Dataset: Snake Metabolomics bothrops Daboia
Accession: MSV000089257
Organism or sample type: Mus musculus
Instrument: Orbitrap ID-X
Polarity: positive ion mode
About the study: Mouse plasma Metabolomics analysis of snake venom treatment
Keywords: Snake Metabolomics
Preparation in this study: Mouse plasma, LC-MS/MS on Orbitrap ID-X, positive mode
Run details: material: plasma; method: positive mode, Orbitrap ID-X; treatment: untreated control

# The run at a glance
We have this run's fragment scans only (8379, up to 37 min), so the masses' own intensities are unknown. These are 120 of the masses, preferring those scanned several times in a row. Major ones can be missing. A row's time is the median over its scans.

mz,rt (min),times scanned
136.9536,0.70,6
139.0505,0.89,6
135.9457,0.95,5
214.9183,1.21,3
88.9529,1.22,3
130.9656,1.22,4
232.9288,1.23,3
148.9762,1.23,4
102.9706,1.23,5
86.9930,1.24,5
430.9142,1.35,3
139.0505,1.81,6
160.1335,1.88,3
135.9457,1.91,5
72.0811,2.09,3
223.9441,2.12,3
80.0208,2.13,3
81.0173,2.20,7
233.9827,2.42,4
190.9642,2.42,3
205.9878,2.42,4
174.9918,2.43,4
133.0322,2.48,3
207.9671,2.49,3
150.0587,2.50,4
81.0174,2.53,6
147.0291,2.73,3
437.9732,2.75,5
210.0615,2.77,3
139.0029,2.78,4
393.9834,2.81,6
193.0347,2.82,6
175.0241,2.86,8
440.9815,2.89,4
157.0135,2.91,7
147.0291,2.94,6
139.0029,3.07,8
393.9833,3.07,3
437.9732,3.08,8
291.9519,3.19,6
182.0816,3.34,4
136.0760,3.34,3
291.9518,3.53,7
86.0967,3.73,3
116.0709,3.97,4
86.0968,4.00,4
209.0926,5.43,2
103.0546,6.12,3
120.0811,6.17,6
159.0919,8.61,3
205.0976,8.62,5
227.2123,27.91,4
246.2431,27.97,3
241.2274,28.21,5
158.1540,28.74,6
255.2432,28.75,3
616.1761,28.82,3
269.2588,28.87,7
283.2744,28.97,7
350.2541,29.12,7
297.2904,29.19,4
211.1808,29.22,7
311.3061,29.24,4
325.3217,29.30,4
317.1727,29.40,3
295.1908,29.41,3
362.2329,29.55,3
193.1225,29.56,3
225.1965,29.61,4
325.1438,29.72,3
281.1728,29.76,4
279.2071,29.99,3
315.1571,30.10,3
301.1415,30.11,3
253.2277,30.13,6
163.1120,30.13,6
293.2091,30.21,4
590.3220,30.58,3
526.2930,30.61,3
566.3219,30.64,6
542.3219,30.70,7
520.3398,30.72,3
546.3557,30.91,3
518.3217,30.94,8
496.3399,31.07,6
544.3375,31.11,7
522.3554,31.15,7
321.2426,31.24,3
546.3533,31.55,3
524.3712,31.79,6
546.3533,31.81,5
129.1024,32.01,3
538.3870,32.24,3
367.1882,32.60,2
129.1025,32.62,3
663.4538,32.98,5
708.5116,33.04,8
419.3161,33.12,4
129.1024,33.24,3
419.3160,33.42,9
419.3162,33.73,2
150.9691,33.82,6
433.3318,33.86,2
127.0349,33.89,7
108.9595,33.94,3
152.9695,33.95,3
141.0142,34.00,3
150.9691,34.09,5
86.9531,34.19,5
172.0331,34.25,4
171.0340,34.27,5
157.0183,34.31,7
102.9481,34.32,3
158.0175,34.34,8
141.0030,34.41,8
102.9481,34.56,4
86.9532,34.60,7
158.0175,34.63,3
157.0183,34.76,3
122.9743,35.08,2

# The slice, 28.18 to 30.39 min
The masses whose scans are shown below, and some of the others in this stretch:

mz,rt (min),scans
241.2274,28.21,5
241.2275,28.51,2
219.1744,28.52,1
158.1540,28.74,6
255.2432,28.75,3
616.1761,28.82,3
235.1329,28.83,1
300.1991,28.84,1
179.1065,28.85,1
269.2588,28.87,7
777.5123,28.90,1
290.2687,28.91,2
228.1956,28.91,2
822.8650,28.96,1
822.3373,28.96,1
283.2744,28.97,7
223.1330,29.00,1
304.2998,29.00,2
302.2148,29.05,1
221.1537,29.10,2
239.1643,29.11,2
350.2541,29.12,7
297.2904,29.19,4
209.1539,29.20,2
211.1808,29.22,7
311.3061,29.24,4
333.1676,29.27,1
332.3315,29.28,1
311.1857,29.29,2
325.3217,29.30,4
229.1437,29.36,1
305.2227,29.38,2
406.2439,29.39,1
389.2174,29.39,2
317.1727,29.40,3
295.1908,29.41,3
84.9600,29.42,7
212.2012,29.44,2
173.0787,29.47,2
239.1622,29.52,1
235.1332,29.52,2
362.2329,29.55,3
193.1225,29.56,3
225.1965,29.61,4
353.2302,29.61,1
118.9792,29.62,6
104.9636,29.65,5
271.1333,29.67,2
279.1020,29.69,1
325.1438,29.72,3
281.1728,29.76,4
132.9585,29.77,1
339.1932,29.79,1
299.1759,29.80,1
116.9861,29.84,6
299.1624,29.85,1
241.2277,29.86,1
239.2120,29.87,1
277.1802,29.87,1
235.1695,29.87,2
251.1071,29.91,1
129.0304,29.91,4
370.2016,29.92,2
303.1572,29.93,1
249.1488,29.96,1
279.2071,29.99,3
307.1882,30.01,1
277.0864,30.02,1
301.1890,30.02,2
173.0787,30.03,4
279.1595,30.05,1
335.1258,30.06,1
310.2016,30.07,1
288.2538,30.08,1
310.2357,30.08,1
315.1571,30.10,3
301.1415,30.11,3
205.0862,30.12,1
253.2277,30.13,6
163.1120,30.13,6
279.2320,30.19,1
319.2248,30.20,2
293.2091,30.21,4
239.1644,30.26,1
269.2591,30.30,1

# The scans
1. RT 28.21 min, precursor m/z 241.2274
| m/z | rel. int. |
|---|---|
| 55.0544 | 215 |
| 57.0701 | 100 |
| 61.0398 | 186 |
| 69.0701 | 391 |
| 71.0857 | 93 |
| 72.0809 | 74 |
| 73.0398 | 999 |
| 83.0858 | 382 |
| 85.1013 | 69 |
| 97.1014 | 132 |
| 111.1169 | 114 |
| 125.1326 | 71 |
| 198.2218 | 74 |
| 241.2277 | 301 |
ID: C14H29N2O+; most likely C14H28N2O as [M+H]+. No structure assigned. Estimated probability 0.89.
Structure candidates for C14H28N2O [M+H]+, most likely first:
4-undecylimidazolidin-2-one, CCCCCCCCCCCC1CNC(=O)N1: 8%
5,5-dipentyl-1,3-diazinan-2-one, CCCCCC1(CCCCC)CNC(=O)NC1: 7%
4,5,6-tri(propan-2-yl)-1,3-diazepan-2-one, CC(C)C1CNC(=O)NC(C(C)C)C1C(C)C: 4%
CCCCCC1(CCCCC)CCNC(=O)N1 (in silico): 3%
other: 78%
Peaks:
241.2277 = precursor
198.2218 = C13H28N+ (HNCO lost)
125.1326 = C9H17+
111.1169 = C8H15+
97.1014 = C7H13+
85.1013 = C6H13+
83.0858 = C6H11+
73.0398 = C2H5N2O+
72.0809 = C4H10N+
71.0857 = C5H11+
69.0701 = C5H9+
57.0701 = C4H9+
55.0544 = C4H7+

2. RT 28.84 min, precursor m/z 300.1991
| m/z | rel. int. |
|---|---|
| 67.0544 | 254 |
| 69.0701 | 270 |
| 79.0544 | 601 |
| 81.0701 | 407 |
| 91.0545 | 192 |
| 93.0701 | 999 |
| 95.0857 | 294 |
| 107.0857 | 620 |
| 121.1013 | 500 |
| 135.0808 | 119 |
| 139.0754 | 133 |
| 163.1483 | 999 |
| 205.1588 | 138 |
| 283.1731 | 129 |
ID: Composition C16H30NO2S+; not identified further. Estimated probability 0.93.
Peaks:
283.1731 = C16H27O2S+ (NH3 lost)
205.1588 = C14H21O+
163.1483 = C12H19+
139.0754 = C8H11O2+
135.0808 = C9H11O+
121.1013 = C9H13+
107.0857 = C8H11+
95.0857 = C7H11+
93.0701 = C7H9+
91.0545 = C7H7+
81.0701 = C6H9+
79.0544 = C6H7+
69.0701 = C5H9+
67.0544 = C5H7+

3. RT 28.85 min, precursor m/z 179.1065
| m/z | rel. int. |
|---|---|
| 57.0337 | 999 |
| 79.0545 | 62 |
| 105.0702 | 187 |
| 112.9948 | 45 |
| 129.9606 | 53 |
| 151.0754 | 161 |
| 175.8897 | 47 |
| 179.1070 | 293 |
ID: C11H15O2+; most likely C11H14O2 as [M+H]+. No structure assigned. Estimated probability 0.94.
Structure candidates for C11H14O2 [M+H]+, most likely first:
1-(4-ethoxyphenyl)propan-1-one, CCOc1ccc(C(=O)CC)cc1: 19%
5-phenylvaleric acid, O=C(O)CCCCc1ccccc1: 5%
other: 76%
Peaks:
179.1070 = precursor
151.0754 = C9H11O2+ (C2H4 lost)
105.0702 = C8H9+ (C3H6O2 lost)
79.0545 = C6H7+
57.0337 = C3H5O+

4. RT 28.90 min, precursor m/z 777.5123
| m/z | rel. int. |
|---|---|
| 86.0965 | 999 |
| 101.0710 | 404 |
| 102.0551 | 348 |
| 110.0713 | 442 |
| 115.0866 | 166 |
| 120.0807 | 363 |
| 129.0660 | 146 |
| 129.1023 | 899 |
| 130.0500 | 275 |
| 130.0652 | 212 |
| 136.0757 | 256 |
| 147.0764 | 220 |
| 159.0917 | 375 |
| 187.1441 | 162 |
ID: No formula scored well. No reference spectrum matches.

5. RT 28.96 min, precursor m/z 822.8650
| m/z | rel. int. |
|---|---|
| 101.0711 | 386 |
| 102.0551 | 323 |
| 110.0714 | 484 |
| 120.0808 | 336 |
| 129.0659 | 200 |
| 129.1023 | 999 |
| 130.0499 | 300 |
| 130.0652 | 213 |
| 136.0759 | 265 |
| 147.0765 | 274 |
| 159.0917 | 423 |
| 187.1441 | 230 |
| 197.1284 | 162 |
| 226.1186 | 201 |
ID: No formula scored well. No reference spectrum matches.

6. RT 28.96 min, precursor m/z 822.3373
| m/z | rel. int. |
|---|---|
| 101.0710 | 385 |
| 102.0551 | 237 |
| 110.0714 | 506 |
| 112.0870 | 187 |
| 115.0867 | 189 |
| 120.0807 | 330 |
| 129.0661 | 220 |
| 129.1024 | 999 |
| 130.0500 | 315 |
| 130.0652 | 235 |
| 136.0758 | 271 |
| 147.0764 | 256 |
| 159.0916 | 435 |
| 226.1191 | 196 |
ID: No formula scored well. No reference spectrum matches.

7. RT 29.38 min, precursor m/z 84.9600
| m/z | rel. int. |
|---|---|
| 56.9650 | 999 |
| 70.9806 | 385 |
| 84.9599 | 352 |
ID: Probably not a sample metabolite as such: calcium adduct ion, CaCHO2+. Estimated probability 0.93.

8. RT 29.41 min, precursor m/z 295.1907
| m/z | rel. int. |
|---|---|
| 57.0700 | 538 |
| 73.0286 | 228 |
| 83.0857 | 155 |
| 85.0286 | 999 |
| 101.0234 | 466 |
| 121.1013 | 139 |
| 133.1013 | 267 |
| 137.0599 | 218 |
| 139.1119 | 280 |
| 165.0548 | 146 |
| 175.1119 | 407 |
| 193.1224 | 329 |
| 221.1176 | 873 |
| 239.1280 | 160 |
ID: C17H27O4+; most likely C17H26O4 as [M+H]+. No structure assigned. Estimated probability 0.87.
Peaks:
239.1280 = C13H19O4+ (C4H8 lost)
221.1176 = C13H17O3+ (C4H10O lost)
193.1224 = C12H17O2+
175.1119 = C12H15O+
165.0548 = C9H9O3+
139.1119 = C9H15O+
137.0599 = C8H9O2+
133.1013 = C10H13+
121.1013 = C9H13+
101.0234 = C4H5O3+
85.0286 = C4H5O2+
83.0857 = C6H11+
73.0286 = C3H5O2+
57.0700 = C4H9+

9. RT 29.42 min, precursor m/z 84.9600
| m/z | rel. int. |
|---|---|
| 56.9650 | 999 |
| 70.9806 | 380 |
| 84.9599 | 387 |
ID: Probably not a sample metabolite as such: calcium adduct ion, CaCHO2+. Estimated probability 0.93.

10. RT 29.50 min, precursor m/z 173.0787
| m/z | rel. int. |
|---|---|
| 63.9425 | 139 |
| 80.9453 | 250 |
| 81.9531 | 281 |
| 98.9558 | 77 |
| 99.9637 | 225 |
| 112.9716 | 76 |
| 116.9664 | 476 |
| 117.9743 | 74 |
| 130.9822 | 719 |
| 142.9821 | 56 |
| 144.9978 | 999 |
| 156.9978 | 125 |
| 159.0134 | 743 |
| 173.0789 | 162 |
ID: Best ion formula, uncertain: C6H14NaO4+. Some main peaks are unassigned, so the spectrum may be mixed.

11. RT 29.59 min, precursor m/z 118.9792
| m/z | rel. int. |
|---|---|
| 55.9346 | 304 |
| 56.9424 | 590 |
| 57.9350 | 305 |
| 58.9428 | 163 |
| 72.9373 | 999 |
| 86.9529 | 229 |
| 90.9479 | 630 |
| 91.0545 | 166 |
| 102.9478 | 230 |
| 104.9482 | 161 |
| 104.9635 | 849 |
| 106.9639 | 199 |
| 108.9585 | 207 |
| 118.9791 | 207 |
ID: Likely inorganic or metal-containing ion. Estimated probability 0.80.

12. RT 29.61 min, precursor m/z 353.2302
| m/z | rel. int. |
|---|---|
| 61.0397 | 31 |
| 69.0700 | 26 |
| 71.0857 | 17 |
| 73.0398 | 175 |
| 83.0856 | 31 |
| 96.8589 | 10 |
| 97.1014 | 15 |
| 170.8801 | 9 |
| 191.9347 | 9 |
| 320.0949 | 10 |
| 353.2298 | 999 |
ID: No formula scored well. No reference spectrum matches.

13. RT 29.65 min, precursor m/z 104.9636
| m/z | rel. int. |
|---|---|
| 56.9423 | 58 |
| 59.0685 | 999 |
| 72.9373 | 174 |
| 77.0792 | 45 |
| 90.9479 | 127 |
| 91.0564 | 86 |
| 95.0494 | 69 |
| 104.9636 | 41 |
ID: Mass differences fit CH4O to 72.9373. No formula scored well. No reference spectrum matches.

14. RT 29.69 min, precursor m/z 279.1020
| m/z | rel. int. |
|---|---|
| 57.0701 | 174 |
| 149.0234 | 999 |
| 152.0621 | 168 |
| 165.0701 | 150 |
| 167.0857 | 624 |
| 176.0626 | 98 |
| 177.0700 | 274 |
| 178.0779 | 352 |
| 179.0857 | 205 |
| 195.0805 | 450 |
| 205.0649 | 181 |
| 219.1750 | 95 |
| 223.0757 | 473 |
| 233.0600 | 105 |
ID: Best ion formula, uncertain: C18H15O3+. Estimated probability 0.73.
Peaks:
233.0600 = C16H9O2+ (C2H6O lost)
223.0757 = C15H11O2+ (C3H4O lost)
205.0649 = C15H9O+ (C3H6O2 lost)
195.0805 = C14H11O+ (C4H4O2 lost)
179.0857 = C14H11+
178.0779 = C14H10+•
177.0700 = C14H9+
167.0857 = C13H11+
165.0701 = C13H9+
152.0621 = C12H8+•
149.0234 = C8H5O3+

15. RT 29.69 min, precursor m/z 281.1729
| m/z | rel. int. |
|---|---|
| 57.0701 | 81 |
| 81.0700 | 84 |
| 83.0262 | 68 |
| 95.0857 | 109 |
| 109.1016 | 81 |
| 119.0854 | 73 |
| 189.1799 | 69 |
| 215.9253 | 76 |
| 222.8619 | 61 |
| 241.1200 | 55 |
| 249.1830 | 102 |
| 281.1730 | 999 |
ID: C14H26NaO4+; most likely C14H26O4 as [M+Na]+. No structure assigned.

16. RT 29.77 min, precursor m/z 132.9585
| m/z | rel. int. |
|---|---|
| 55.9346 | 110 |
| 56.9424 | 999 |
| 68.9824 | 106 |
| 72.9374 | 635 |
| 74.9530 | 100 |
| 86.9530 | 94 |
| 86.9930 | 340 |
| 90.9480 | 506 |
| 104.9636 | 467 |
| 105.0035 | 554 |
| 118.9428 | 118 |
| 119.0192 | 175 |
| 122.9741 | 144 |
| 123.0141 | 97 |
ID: Likely inorganic or metal-containing ion. Estimated probability 0.80.

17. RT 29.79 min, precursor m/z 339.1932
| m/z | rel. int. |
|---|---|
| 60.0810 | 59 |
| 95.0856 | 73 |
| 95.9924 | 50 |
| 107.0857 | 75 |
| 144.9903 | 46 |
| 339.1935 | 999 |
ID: Best ion formula, uncertain: C20H28NaO3+. A better scan would help confirm this. Estimated probability 0.69.
Peaks:
339.1935 = precursor
107.0857 = C8H11+
95.0856 = C7H11+

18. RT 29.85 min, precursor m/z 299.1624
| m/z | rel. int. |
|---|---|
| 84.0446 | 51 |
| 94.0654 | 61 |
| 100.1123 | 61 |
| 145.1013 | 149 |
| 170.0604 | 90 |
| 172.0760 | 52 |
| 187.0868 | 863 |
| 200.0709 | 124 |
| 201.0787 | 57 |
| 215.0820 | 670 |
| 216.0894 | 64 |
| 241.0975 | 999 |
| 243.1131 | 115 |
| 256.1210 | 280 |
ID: Composition C17H24NaO3+; not identified further. This ion alone may not settle the call.

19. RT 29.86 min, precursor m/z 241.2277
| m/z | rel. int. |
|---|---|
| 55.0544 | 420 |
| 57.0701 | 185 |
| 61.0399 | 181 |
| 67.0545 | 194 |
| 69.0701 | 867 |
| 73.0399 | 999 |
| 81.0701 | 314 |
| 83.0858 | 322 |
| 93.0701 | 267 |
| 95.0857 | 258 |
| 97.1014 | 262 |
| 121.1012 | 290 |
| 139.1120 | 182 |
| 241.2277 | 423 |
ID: Best ion formula, uncertain: C14H29N2O+. Estimated probability 0.76.
Peaks:
241.2277 = precursor
139.1120 = C9H15O+
121.1012 = C9H13+
97.1014 = C7H13+
95.0857 = C7H11+
93.0701 = C7H9+
83.0858 = C6H11+
81.0701 = C6H9+
73.0399 = C2H5N2O+
69.0701 = C5H9+
67.0545 = C5H7+
57.0701 = C4H9+
55.0544 = C4H7+

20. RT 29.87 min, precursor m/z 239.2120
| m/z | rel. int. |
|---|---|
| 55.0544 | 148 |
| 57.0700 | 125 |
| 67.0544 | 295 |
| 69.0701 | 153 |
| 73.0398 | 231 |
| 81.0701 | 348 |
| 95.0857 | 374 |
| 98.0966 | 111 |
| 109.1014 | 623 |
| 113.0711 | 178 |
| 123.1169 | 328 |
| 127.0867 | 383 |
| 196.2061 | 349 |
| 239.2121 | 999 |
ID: Mass differences fit HNCO to 196.2061. Tentative formulas, best first: C14H27N2O+ 0.60. The first would be C14H26N2O as [M+H]+. Assuming C14H27N2O+: assigned ions: 196.2061 C13H26N+, 127.0867 C6H11N2O+, 123.1169 C9H15+, 113.0711 C5H9N2O+, 109.1014 C8H13+, 98.0966 C6H12N+, 95.0857 C7H11+, 81.0701 C6H9+, 73.0398 C2H5N2O+, 69.0701 C5H9+, 67.0544 C5H7+, 57.0700 C4H9+, 55.0544 C4H7+. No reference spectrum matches.

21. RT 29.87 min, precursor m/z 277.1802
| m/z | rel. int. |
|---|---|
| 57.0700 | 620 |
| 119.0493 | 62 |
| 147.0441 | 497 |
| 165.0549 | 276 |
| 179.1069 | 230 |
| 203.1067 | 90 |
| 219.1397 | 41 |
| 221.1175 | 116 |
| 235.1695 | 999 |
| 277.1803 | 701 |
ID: C17H25O3+; most likely C17H24O3 as [M+H]+. No structure assigned. Estimated probability 0.77.
Structure candidates for C17H24O3 [M+H]+, most likely first:
(2,6-ditert-butyl-4-formylphenyl) acetate, CC(=O)Oc1c(C(C)(C)C)cc(C=O)cc1C(C)(C)C: 38%
(2,4-ditert-butyl-6-formylphenyl) acetate, CC(=O)Oc1c(C=O)cc(C(C)(C)C)cc1C(C)(C)C: 5%
(3,6-ditert-butyl-2-formylphenyl) acetate, CC(=O)Oc1c(C(C)(C)C)ccc(C(C)(C)C)c1C=O: 3%
CC(=O)OC=C1C=C(C(C)(C)C)C(=O)C(C(C)(C)C)=C1: 3%
other: 51%
Peaks:
277.1803 = precursor
235.1695 = C15H23O2+ (C2H2O lost)
221.1175 = C13H17O3+ (C4H8 lost)
203.1067 = C13H15O2+ (C4H10O lost)
179.1069 = C11H15O2+ (C6H10O lost)
165.0549 = C9H9O3+
147.0441 = C9H7O2+
119.0493 = C8H7O+
57.0700 = C4H9+

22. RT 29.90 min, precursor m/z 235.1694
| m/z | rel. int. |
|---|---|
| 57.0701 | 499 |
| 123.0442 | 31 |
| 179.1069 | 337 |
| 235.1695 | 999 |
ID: [M+H]+ of C15H22O2, probably 3,5-Ditert-butyl-4-hydroxybenzaldehyde, CC(C)(C)c1cc(C=O)cc(C(C)(C)C)c1O. Estimated probability 0.88.
Structure candidates for C15H22O2 [M+H]+, most likely first:
3,5-Ditert-butyl-4-hydroxybenzaldehyde, CC(C)(C)c1cc(C=O)cc(C(C)(C)C)c1O: 88%
3,5-Di-tert-butylsalicylaldehyde, CC(C)(C)c1cc(C=O)c(O)c(C(C)(C)C)c1: 6%
other: 6%
Peaks:
235.1695 = precursor
179.1069 = C11H15O2+ from *c1cc(C=O)cc(C(C)(C)C)c1O
123.0442 = C7H7O2+
57.0701 = C4H9+ from *C(C)(C)C

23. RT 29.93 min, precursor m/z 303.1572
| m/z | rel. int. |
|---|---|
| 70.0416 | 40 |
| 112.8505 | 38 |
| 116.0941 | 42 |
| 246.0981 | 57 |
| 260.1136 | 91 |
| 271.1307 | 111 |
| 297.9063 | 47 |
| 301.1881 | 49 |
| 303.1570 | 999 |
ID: Best ion formula, uncertain: C16H24NaO4+. A better scan would help confirm this.

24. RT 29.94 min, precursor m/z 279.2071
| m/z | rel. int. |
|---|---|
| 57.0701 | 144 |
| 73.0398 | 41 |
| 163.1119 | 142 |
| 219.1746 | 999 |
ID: C16H27N2O2+; most likely C16H26N2O2 as [M+H]+. No structure assigned. Estimated probability 0.78.
Structure candidates for C16H26N2O2 [M+H]+, most likely first:
CN(Cc1cc(C(C)(C)C)c(O)c(C(C)(C)C)c1)N=O (in silico): 14%
(3,5-ditert-butyl-4-hydroxyphenyl)methylurea, CC(C)(C)c1cc(CNC(N)=O)cc(C(C)(C)C)c1O: 11%
other: 75%
Peaks:
219.1746 = C15H23O+ (CH4N2O lost)
163.1119 = C11H15O+
73.0398 = C2H5N2O+
57.0701 = C4H9+

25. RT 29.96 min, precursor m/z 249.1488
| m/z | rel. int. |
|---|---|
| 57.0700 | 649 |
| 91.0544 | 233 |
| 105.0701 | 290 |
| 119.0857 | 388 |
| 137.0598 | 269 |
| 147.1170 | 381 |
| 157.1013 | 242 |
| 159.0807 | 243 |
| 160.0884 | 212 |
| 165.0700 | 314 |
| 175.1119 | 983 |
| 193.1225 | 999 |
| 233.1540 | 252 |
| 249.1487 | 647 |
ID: Composition C15H21O3+; not identified further. Estimated probability 0.99.
Peaks:
249.1487 = precursor
193.1225 = C12H17O2+ (C3H4O lost)
175.1119 = C12H15O+ (C3H6O2 lost)
165.0700 = C13H9+
160.0884 = C11H12O+•
159.0807 = C11H11O+ (C4H10O2 lost)
157.1013 = C12H13+ (C3H8O3 lost)
147.1170 = C11H15+
137.0598 = C8H9O2+
119.0857 = C9H11+
105.0701 = C8H9+
91.0544 = C7H7+
57.0700 = C4H9+

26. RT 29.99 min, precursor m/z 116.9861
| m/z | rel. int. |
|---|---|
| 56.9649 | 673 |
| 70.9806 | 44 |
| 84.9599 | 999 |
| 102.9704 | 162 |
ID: Likely inorganic or metal-containing ion. Estimated probability 0.80.

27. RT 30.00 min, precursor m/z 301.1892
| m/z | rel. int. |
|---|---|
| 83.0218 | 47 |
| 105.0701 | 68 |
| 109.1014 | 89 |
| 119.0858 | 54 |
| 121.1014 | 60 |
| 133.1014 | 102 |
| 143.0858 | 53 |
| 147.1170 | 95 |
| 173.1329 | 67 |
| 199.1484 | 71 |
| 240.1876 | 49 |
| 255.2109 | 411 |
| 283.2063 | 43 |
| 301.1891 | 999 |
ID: Comes out with scan 24, and together they fit one molecule, C16H26N2O2, as [M+H]+ there and [M+Na]+ here. The ion is then C16H26N2NaO2+.
Peaks:
301.1891 = precursor
199.1484 = C15H19+
173.1329 = C13H17+
147.1170 = C11H15+
143.0858 = C11H11+
133.1014 = C10H13+
121.1014 = C9H13+
119.0858 = C9H11+
109.1014 = C8H13+
105.0701 = C8H9+

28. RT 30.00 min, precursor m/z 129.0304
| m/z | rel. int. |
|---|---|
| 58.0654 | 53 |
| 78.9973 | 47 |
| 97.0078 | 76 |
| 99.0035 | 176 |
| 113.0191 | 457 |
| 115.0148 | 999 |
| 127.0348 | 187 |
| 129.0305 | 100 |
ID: Probably not a sample metabolite as such: magnesium adduct ion, MgC6H5N2+. Estimated probability 0.94.

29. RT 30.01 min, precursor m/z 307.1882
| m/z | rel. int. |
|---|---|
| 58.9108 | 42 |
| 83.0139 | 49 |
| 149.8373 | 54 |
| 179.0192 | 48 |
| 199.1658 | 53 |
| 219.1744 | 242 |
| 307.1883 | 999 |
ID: Best ion formula, uncertain: C16H28NaO4+. Estimated probability 0.50.
Peaks:
307.1883 = precursor
219.1744 = C15H23O+
83.0139 = C4H3O2+

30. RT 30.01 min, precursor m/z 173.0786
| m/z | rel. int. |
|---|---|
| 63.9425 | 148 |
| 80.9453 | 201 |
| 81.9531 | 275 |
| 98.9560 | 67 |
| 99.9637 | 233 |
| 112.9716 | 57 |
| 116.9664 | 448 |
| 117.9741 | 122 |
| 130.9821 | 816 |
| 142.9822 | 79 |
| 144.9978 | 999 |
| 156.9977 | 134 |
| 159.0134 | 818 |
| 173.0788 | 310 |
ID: Best ion formula, uncertain: C6H14NaO4+. Some main peaks are unassigned, so the spectrum may be mixed.

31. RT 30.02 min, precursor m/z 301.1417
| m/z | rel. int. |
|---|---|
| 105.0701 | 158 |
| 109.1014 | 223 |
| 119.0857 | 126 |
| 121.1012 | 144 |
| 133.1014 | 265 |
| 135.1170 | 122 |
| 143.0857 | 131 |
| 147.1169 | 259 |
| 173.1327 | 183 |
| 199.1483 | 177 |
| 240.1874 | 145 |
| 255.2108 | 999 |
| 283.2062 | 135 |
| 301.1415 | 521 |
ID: C16H22NaO4+; most likely C16H22O4 as [M+Na]+. No structure assigned. Estimated probability 0.83.
Peaks:
301.1415 = precursor
199.1483 = C15H19+
173.1327 = C13H17+
147.1169 = C11H15+
143.0857 = C11H11+
135.1170 = C10H15+
133.1014 = C10H13+
121.1012 = C9H13+
119.0857 = C9H11+
109.1014 = C8H13+
105.0701 = C8H9+

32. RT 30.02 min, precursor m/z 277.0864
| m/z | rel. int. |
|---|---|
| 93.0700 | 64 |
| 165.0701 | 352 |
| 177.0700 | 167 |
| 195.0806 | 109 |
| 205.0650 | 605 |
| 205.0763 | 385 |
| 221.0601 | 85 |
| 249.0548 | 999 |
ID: Best ion formula, uncertain: C18H13O3+. Estimated probability 0.86.
Structure candidates for C18H14O4 [M+H-H2O]+, most likely first:
5-ethoxycarbonylphenanthrene-4-carboxylic acid, CCOC(=O)c1cccc2ccc3cccc(C(=O)O)c3c12: 33%
other: 67%
Peaks:
249.0548 = C16H9O3+ (C2H4 lost)
221.0601 = C15H9O2+ (C3H4O lost)
205.0650 = C15H9O+ (C3H4O2 lost)
195.0806 = C14H11O+ (C4H2O2 lost)
177.0700 = C14H9+
165.0701 = C13H9+

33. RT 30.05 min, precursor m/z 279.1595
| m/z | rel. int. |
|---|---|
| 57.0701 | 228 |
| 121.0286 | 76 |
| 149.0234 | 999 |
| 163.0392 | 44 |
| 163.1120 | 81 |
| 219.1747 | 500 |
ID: Appears at about the same time as scan 31, and the two masses fit one molecule, C16H22O4, as [M+Na]+ there and [M+H]+ here. Tentatively Diisobutyl phthalate, CC(C)COC(=O)c1ccccc1C(=O)OCC(C)C or a related isomer (C16H22O4, [M+H]+). Estimated probability 0.56.
Peaks:
163.1120 = C11H15O+
163.0392 = C9H7O3+
149.0234 = C8H5O3+
121.0286 = C7H5O2+
57.0701 = C4H9+

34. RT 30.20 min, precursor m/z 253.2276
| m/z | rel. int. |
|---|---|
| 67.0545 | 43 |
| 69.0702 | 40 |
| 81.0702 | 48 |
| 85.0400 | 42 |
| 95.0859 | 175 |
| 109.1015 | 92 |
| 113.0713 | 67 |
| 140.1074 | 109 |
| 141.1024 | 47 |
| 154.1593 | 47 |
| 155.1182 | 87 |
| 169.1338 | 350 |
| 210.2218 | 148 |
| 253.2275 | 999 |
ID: Best ion formula, uncertain: C15H29N2O+. Estimated probability 0.56.
Peaks:
253.2275 = precursor
210.2218 = C14H28N+ (HNCO lost)
169.1338 = C9H17N2O+ (C6H12 lost)
155.1182 = C8H15N2O+ (C7H14 lost)
154.1593 = C10H20N+ (C5H9NO lost)
141.1024 = C7H13N2O+
140.1074 = C8H14NO+
113.0713 = C5H9N2O+
109.1015 = C8H13+
95.0859 = C7H11+
85.0400 = C3H5N2O+
81.0702 = C6H9+
69.0702 = C5H9+
67.0545 = C5H7+

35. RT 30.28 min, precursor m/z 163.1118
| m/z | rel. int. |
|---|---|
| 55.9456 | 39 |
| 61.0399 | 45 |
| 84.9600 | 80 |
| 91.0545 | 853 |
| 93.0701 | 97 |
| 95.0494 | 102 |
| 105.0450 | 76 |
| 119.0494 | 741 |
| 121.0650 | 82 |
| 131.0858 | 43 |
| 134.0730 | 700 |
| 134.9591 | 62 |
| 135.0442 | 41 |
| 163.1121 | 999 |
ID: Composition C11H15O+; not identified further. Estimated probability 1.00.
Structure candidates for C11H14O [M+H]+, most likely first:
1-(4-propylphenyl)ethanone, CCCc1ccc(C(C)=O)cc1: 47%
other: 53%
Peaks:
163.1121 = precursor
134.0730 = C9H10O+•
131.0858 = C10H11+ (CH4O lost)
121.0650 = C8H9O+ (C3H6 lost)
119.0494 = C8H7O+ (C3H8 lost)
95.0494 = C6H7O+ (C5H8 lost)
93.0701 = C7H9+ (C4H6O lost)
91.0545 = C7H7+ (C4H8O lost)

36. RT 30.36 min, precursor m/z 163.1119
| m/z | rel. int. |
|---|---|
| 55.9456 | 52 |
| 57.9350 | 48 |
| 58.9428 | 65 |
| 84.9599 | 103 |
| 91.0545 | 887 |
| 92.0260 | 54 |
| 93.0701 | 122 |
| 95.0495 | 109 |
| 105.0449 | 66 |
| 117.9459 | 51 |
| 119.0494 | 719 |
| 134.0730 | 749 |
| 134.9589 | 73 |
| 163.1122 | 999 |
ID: Composition C11H15O+; not identified further. Estimated probability 1.00.
Structure candidates for C11H14O [M+H]+, most likely first:
1-(4-propylphenyl)ethanone, CCCc1ccc(C(C)=O)cc1: 28%
other: 72%
Peaks:
163.1122 = precursor
134.0730 = C9H10O+•
119.0494 = C8H7O+ (C3H8 lost)
95.0495 = C6H7O+ (C5H8 lost)
93.0701 = C7H9+ (C4H6O lost)
91.0545 = C7H7+ (C4H8O lost)

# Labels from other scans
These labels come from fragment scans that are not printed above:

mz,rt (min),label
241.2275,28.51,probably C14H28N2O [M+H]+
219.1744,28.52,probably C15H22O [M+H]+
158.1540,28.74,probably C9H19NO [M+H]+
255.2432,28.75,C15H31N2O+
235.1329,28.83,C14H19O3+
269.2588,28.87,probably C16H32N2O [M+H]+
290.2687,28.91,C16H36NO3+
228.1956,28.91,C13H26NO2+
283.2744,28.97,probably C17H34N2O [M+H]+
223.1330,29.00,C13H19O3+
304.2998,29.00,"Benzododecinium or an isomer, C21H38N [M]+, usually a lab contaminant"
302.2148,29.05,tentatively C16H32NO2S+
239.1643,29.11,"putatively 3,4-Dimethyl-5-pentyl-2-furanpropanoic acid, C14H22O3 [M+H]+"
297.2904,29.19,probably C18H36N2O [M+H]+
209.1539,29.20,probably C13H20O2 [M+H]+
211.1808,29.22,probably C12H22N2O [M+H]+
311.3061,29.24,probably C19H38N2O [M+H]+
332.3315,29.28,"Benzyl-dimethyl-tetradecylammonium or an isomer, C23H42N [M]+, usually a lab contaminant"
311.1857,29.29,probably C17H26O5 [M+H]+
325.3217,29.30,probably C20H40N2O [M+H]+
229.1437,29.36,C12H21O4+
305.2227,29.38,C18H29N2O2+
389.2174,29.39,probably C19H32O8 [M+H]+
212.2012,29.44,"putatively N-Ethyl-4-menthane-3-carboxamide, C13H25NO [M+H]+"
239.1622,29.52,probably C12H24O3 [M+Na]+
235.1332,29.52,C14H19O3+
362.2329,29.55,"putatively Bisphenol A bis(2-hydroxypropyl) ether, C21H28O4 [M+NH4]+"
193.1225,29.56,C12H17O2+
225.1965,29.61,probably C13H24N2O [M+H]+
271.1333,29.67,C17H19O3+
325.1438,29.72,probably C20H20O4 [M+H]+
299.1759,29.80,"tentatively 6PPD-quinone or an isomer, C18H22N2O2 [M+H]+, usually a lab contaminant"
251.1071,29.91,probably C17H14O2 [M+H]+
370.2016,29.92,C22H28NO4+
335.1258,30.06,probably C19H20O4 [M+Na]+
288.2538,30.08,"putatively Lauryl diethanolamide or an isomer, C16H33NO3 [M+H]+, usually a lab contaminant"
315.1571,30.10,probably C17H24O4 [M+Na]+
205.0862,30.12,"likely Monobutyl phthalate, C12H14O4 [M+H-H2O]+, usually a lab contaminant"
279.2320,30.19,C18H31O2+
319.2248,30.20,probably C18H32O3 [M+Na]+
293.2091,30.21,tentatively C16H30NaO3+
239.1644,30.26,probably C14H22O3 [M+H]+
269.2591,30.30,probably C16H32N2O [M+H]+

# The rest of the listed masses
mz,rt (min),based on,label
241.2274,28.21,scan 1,probably C14H28N2O [M+H]+
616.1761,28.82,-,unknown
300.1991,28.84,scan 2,C16H30NO2S+
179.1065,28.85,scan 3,probably C11H14O2 [M+H]+
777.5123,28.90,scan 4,unknown
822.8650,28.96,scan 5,unknown
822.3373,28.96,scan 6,unknown
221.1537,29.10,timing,"probably [M+H-H2O]+ of the molecule that gives 239.1643 (putatively 3,4-Dimethyl-5-pentyl-2-furanpropanoic acid)"
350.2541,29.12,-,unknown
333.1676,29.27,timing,probably [M+Na]+ of the molecule that gives 311.1857 (C17H26O5)
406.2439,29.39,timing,probably [M+NH4]+ of the molecule that gives 389.2174 (C19H32O8)
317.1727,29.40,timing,probably [M+Na]+ of the molecule that gives 295.1908 (C17H26O4)
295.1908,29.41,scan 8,probably C17H26O4 [M+H]+
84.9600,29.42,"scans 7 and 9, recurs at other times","probably a calcium adduct ion (perhaps background, or a peak's tail)"
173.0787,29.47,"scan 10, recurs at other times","tentatively C6H14NaO4+ (the spectrum may be mixed) (perhaps background, or a peak's tail)"
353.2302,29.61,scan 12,unknown
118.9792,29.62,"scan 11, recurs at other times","probably an inorganic or metal-containing ion (perhaps background, or a peak's tail)"
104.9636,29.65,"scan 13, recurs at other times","unknown (perhaps background, or a peak's tail)"
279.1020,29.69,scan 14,tentatively C18H15O3+
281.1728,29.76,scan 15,probably C14H26O4 [M+Na]+
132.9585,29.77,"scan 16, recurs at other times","probably an inorganic or metal-containing ion (perhaps background, or a peak's tail)"
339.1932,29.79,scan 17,tentatively C20H28NaO3+
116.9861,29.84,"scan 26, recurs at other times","probably an inorganic or metal-containing ion (perhaps background, or a peak's tail)"
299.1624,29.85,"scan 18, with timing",probably [M+Na]+ of the molecule that gives 277.1802 (C17H24O3)
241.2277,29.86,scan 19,tentatively C14H29N2O+
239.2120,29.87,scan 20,unknown
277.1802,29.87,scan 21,probably C17H24O3 [M+H]+
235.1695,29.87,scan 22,"likely 3,5-Ditert-butyl-4-hydroxybenzaldehyde, C15H22O2 [M+H]+, usually a lab contaminant"
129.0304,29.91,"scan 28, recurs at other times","probably a magnesium adduct ion (perhaps background, or a peak's tail)"
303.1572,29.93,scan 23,tentatively C16H24NaO4+
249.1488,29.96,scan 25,C15H21O3+
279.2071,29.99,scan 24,probably C16H26N2O2 [M+H]+
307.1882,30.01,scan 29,tentatively C16H28NaO4+
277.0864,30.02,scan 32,tentatively C18H13O3+
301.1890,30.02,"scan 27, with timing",probably [M+Na]+ of the molecule that gives 279.2071 (C16H26N2O2)
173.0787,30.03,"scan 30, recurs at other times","tentatively C6H14NaO4+ (the spectrum may be mixed) (perhaps background, or a peak's tail)"
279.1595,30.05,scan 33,"tentatively Diisobutyl phthalate or an isomer, C16H22O4 [M+H]+, usually a lab contaminant"
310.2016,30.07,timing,probably [M+NH4]+ of the molecule that gives 315.1571 (C17H24O4)
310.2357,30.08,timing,"probably [M+Na]+ of the molecule that gives 288.2538 (putatively Lauryl diethanolamide or an isomer), usually a lab contaminant"
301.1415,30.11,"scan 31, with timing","probably [M+Na]+ of the molecule that gives 279.1595 (tentatively Diisobutyl phthalate or an isomer), usually a lab contaminant"
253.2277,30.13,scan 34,tentatively C15H29N2O+
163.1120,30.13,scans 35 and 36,C11H15O+

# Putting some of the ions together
- At 29.11 min, 2 masses probably come from one molecule, putatively 3,4-Dimethyl-5-pentyl-2-furanpropanoic acid (C14H22O3): 239.1643 [M+H]+ and 221.1537 [M+H-H2O]+.
- At 29.29 min, 2 masses probably come from one molecule, C17H26O5: 311.1857 [M+H]+ and 333.1676 [M+Na]+.
- At 29.39 min, 2 masses probably come from one molecule, C19H32O8: 389.2174 [M+H]+ and 406.2439 [M+NH4]+.
- At 29.41 min, 2 masses probably come from one molecule, C17H26O4: 295.1908 [M+H]+ and 317.1727 [M+Na]+.
- At 29.87 min, 2 masses probably come from one molecule, C17H24O3: 277.1802 [M+H]+ and 299.1624 [M+Na]+.
- At 29.99 min, 2 masses probably come from one molecule, C16H26N2O2: 279.2071 [M+H]+ and 301.1890 [M+Na]+.
- At 30.05 min, 2 masses probably come from one molecule, tentatively Diisobutyl phthalate or an isomer (C16H22O4), usually a lab contaminant: 279.1595 [M+H]+ and 301.1415 [M+Na]+.
- At 30.08 min, 2 masses probably come from one molecule, putatively Lauryl diethanolamide or an isomer (C16H33NO3), usually a lab contaminant: 288.2538 [M+H]+ and 310.2357 [M+Na]+.
- At 30.10 min, 2 masses probably come from one molecule, C17H24O4: 315.1571 [M+Na]+ and 310.2016 [M+NH4]+.